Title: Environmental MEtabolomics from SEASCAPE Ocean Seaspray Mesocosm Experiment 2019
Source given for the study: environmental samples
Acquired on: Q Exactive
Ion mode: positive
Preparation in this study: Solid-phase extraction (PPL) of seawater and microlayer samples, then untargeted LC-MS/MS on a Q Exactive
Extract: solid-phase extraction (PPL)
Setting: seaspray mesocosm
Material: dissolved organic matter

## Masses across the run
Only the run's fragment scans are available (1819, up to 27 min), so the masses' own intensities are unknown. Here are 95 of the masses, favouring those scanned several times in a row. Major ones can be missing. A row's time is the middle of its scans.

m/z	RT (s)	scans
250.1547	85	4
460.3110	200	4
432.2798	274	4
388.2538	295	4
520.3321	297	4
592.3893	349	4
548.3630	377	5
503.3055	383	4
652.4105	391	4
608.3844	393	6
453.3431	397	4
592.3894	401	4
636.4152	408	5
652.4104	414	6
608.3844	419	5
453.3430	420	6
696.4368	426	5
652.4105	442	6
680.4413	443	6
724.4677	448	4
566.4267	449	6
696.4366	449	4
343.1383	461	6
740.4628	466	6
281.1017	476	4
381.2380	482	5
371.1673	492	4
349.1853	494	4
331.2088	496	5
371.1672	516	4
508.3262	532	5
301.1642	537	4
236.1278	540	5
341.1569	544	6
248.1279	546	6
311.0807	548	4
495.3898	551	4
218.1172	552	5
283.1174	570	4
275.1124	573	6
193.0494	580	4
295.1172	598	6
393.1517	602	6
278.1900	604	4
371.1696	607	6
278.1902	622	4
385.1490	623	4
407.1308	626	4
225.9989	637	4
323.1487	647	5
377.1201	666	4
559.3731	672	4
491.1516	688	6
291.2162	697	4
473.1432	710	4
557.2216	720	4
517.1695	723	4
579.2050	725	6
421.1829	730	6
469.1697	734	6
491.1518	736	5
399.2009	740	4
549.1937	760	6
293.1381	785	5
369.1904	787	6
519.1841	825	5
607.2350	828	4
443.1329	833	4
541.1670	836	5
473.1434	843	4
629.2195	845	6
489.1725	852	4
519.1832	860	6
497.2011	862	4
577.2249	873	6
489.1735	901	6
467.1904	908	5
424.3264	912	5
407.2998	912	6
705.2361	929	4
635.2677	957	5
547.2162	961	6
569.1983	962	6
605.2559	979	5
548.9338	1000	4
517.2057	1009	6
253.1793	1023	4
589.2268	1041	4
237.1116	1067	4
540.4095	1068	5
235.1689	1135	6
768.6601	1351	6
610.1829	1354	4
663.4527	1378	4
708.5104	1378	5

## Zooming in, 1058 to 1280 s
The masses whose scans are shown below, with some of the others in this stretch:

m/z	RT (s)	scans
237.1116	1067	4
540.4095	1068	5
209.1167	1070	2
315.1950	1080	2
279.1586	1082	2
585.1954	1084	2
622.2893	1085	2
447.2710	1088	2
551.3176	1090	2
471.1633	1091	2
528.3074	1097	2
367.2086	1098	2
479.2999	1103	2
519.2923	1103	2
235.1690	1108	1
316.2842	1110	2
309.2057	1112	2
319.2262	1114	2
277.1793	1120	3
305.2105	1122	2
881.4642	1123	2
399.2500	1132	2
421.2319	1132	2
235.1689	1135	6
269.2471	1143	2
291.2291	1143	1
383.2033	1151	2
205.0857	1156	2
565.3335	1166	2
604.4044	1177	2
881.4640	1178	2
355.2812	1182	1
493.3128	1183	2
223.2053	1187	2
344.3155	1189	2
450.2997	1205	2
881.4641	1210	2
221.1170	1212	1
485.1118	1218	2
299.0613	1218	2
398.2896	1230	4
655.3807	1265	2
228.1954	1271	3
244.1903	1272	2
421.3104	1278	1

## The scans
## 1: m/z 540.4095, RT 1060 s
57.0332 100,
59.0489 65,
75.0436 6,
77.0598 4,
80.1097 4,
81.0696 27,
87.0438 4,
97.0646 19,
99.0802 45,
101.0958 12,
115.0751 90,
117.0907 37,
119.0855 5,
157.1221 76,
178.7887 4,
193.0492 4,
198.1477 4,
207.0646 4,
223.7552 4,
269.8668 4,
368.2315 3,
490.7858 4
Ion C27H58NO9+, likely [M+NH4]+ of C27H54O9; structure open. Confidence 0.90. Likely class: Organooxygen compounds.
Possible structures for C27H54O9 [M+NH4]+ (probability):
- C=CCOCC(C)OCC(C)OCC(C)OCC(C)OCC(C)OCC(C)OCC(C)OCC(C)O (in silico) (0.19)
- C=CCOC(C)COC(C)COC(C)COC(C)COC(C)COC(C)COC(C)COC(C)CO (in silico) (0.03)
- none of these (0.78)

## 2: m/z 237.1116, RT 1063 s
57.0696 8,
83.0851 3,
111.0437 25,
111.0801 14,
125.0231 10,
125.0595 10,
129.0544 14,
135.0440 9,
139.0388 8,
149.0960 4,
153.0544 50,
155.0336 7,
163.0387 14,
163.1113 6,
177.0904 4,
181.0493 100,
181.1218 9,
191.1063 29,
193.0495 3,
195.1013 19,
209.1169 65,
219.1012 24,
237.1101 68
Fragments: 209.1169 C12H17O3+, 181.0493 C9H9O4+, 153.0544 C8H9O3+. Composition C13H17O4+; not identified further. Confidence 0.99.

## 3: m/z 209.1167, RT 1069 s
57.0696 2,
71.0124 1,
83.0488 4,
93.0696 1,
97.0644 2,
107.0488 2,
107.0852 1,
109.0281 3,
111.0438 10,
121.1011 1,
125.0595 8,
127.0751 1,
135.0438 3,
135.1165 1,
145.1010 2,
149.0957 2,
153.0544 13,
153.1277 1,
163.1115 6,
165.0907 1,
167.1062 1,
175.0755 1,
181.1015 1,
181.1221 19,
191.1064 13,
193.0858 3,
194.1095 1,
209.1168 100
Composition C12H17O3+; not identified further. Confidence 1.00.

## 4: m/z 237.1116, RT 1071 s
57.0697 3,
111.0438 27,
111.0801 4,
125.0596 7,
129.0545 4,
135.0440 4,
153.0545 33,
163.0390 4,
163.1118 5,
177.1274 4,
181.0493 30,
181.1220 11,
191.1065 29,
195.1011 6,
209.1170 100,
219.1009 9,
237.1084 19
Assigned ions: 209.1170 C12H17O3+, 153.0545 C8H9O3+. Composition C13H17O4+; not identified further. Confidence 0.99.

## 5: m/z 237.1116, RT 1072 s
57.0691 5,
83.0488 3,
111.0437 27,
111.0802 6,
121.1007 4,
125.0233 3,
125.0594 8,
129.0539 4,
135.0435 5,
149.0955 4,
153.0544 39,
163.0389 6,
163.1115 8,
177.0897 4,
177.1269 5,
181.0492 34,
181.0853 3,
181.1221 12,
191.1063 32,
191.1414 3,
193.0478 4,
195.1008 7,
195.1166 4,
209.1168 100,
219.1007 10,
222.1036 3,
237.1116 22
Fragments: 209.1168 C12H17O3+, 181.0492 C9H9O4+, 153.0544 C8H9O3+. Composition C13H17O4+; not identified further. Confidence 0.99.
Possible structures for C13H16O4 [M+H]+ (probability):
- CC1(C)CC(=O)C2=C(C1)OC1OC(=O)CC21C (0.06)
- CC1(C)CC(=O)C2=C(C1)OC1(CCC(=O)O1)C2 (0.06)
- none of these (0.88)

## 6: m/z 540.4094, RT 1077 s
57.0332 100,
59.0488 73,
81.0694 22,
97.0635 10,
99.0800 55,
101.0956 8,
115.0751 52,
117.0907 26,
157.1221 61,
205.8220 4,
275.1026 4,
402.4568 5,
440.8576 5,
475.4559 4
Peaks explained: 157.1221 C9H17O2+, 117.0907 C6H13O2+, 115.0751 C6H11O2+, 99.0800 C6H11O+, 59.0488 C3H7O+, 57.0332 C3H5O+. Ion C27H58NO9+, likely [M+NH4]+ of C27H54O9; structure open. Confidence 0.90. Likely class: Organooxygen compounds.
Possible structures for C27H54O9 [M+NH4]+ (probability):
- C=CCOCC(C)OCC(C)OCC(C)OCC(C)OCC(C)OCC(C)OCC(C)OCC(C)O (in silico) (0.19)
- C=CCOC(C)COC(C)COC(C)COC(C)COC(C)COC(C)COC(C)COC(C)CO (in silico) (0.03)
- none of these (0.78)

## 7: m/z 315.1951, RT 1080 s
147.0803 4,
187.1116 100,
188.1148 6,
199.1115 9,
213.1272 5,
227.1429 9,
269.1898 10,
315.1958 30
Neutral formula C20H26O3 ([M+H]+); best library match 1,4a-dimethyl-9-oxo-7-propan-2-yl-3,4,10,10a-tetrahydro-2H-phenanthrene-1-carboxylic acid, SMILES c1c(C(C)C)ccc2c1C(=O)CC1C(C)(C(=O)O)CCCC21C.

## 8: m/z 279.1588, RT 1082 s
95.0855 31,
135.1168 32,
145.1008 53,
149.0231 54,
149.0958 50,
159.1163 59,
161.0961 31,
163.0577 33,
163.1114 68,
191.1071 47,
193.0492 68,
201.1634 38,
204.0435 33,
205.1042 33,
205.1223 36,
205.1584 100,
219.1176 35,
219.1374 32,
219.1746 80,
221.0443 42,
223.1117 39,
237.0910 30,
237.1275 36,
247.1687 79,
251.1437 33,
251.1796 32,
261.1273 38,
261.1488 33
Composition C16H23O4+; not identified further. Confidence 1.00.

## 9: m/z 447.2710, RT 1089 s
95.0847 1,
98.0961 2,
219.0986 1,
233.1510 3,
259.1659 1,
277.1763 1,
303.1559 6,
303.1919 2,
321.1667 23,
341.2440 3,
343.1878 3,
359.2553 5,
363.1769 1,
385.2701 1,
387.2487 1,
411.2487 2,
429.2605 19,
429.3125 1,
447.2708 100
Assigned ions: 429.2605 C24H38NaO5+, 359.2553 C21H36NaO3+, 321.1667 C16H26NaO5+, 303.1559 C16H24NaO4+. Ion C24H40NaO6+, likely [M+Na]+ of C24H40O6; structure open. Confidence 0.98.

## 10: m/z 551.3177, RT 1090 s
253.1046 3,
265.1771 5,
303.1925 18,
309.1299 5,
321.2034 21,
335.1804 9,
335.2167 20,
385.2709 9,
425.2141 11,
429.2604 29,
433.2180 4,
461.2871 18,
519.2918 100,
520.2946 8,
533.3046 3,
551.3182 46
Ion C28H48NaO9+, likely [M+Na]+ of C28H48O9; structure open. Confidence 0.99.

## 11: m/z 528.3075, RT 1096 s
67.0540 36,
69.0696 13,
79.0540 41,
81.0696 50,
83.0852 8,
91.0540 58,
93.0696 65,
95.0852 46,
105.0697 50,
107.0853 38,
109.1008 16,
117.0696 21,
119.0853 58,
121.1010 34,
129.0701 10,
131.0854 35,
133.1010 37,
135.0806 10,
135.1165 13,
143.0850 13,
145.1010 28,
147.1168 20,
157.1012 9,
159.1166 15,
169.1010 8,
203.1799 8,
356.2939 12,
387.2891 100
[M+H]+ of LPE 22:5, C27H46NO7P (rule-based lipid annotation). The chain is known only by its carbons and double bonds.

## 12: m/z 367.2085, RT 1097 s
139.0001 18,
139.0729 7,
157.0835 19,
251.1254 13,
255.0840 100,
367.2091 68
Ion C18H32NaO6+, likely [M+Na]+ of C18H32O6; structure open. Confidence 1.00.

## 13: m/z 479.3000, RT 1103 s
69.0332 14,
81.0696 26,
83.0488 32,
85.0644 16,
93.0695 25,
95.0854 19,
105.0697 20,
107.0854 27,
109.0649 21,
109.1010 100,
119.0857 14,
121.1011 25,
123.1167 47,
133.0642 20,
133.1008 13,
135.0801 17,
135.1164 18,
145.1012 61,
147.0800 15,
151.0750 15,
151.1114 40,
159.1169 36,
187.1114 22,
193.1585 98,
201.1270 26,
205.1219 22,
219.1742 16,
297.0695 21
Fragment formulas: 193.1585 C13H21O+, 159.1169 C12H15+, 151.1114 C10H15O+, 145.1012 C11H13+, 123.1167 C9H15+, 109.1010 C8H13+. Composition C27H43O7+; not identified further. Confidence 1.00.

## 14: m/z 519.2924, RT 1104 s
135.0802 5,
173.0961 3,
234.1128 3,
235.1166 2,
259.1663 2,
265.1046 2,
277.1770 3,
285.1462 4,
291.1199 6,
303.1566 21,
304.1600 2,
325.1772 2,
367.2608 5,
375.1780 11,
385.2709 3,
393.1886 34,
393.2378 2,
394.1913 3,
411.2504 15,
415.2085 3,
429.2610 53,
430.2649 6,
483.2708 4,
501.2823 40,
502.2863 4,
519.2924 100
Ion C27H44NaO8+, likely [M+Na]+ of C27H44O8; structure open. Confidence 0.98.

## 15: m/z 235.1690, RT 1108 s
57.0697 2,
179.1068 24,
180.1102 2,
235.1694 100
Fragment formulas: 179.1068 C11H15O2+, 57.0697 C4H9+. Best structure, with high confidence: 3,5-Ditert-butyl-4-hydroxybenzaldehyde, CC(C)(C)c1cc(C=O)cc(C(C)(C)C)c1O (C15H22O2, [M+H]+). Confidence 0.91.
Possible structures for C15H22O2 [M+H]+ (probability):
- 3,5-Ditert-butyl-4-hydroxybenzaldehyde, CC(C)(C)c1cc(C=O)cc(C(C)(C)C)c1O (0.91)
- 3,5-Di-tert-butylsalicylaldehyde, CC(C)(C)c1cc(C=O)c(O)c(C(C)(C)C)c1 (0.05)
- none of these (0.04)

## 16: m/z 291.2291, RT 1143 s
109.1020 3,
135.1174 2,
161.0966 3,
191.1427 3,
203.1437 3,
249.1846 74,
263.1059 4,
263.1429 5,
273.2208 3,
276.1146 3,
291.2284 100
Composition C17H32NaO2+; not identified further. This ion alone may not settle the call.

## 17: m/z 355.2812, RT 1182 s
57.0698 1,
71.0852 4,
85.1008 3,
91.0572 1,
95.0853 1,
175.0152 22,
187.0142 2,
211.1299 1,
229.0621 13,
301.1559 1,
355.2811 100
Composition C19H40NaO4+; not identified further. This ion alone may not settle the call.

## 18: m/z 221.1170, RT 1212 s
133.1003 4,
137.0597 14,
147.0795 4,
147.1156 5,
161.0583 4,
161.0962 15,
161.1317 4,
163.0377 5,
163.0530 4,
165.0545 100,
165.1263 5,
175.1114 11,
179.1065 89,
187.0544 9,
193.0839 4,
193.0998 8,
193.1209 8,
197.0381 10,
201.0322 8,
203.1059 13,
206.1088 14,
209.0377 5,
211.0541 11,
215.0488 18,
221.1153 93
Mass differences fit H2O to 203.1059, C2H2O to 179.1065, C4H8 to 165.0545, C2H4O2 to 161.0962. Ion C13H17O3+, likely [M+H]+ of C13H16O3; structure open. Confidence 0.77.

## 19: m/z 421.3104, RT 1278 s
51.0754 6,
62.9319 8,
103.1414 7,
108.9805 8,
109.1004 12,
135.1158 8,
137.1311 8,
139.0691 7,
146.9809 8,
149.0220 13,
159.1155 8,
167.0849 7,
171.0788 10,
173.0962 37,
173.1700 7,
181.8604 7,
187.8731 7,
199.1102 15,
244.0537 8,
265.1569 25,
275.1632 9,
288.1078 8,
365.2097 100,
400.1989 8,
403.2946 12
Tentative composition C29H41O2+. This scan alone may not settle the call.

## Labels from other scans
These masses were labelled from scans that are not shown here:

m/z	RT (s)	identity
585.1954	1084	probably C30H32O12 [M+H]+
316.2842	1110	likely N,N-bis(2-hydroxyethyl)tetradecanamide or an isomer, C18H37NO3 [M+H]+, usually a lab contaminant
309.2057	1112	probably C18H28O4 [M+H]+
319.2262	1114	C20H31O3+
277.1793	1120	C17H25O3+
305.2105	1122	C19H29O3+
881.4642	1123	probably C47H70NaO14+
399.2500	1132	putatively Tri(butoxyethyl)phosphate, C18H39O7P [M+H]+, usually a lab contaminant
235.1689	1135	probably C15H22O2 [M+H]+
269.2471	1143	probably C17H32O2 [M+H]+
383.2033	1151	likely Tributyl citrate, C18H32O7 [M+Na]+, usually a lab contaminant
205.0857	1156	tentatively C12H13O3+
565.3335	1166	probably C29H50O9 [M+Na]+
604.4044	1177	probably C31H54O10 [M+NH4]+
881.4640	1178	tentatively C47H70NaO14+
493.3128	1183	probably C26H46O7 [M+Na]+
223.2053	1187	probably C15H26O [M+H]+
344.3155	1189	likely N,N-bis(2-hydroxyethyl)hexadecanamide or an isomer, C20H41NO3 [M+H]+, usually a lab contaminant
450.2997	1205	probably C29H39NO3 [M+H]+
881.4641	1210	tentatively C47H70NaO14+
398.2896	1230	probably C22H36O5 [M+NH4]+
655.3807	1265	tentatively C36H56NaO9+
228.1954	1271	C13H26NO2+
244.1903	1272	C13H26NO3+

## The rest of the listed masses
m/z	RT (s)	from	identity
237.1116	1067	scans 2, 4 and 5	C13H17O4+
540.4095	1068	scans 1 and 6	probably C27H54O9 [M+NH4]+
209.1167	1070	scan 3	C12H17O3+
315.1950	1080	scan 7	putatively 1,4a-dimethyl-9-oxo-7-propan-2-yl-3,4,10,10a-tetrahydro-2H-phenanthrene-1-carboxylic acid, C20H26O3 [M+H]+
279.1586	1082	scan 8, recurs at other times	C16H23O4+ (perhaps background, or a peak's tail)
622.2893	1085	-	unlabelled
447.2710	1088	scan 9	probably C24H40O6 [M+Na]+
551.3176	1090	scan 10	probably C28H48O9 [M+Na]+
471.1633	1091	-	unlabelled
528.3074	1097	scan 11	LPE 22:5, C27H46NO7P [M+H]+
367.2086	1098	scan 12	probably C18H32O6 [M+Na]+
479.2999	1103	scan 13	C27H43O7+
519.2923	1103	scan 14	probably C27H44O8 [M+Na]+
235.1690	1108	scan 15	3,5-Ditert-butyl-4-hydroxybenzaldehyde, C15H22O2 [M+H]+, usually a lab contaminant
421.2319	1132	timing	probably [M+Na]+ of the molecule that gives 399.2500 (putatively Tri(butoxyethyl)phosphate), usually a lab contaminant
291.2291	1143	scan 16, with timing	probably [M+Na]+ of the molecule that gives 269.2471 (C17H32O2)
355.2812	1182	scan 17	probably C19H40NaO4+
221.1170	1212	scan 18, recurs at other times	probably C13H16O3 [M+H]+ (perhaps background, or a peak's tail)
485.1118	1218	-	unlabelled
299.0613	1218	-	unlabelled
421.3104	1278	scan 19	tentatively C29H41O2+

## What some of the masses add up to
- At 1132 s, 2 masses probably come from one molecule, putatively Tri(butoxyethyl)phosphate (C18H39O7P), usually a lab contaminant: 399.2500 [M+H]+ and 421.2319 [M+Na]+.
- At 1143 s, 2 masses probably come from one molecule, C17H32O2: 269.2471 [M+H]+ and 291.2291 [M+Na]+.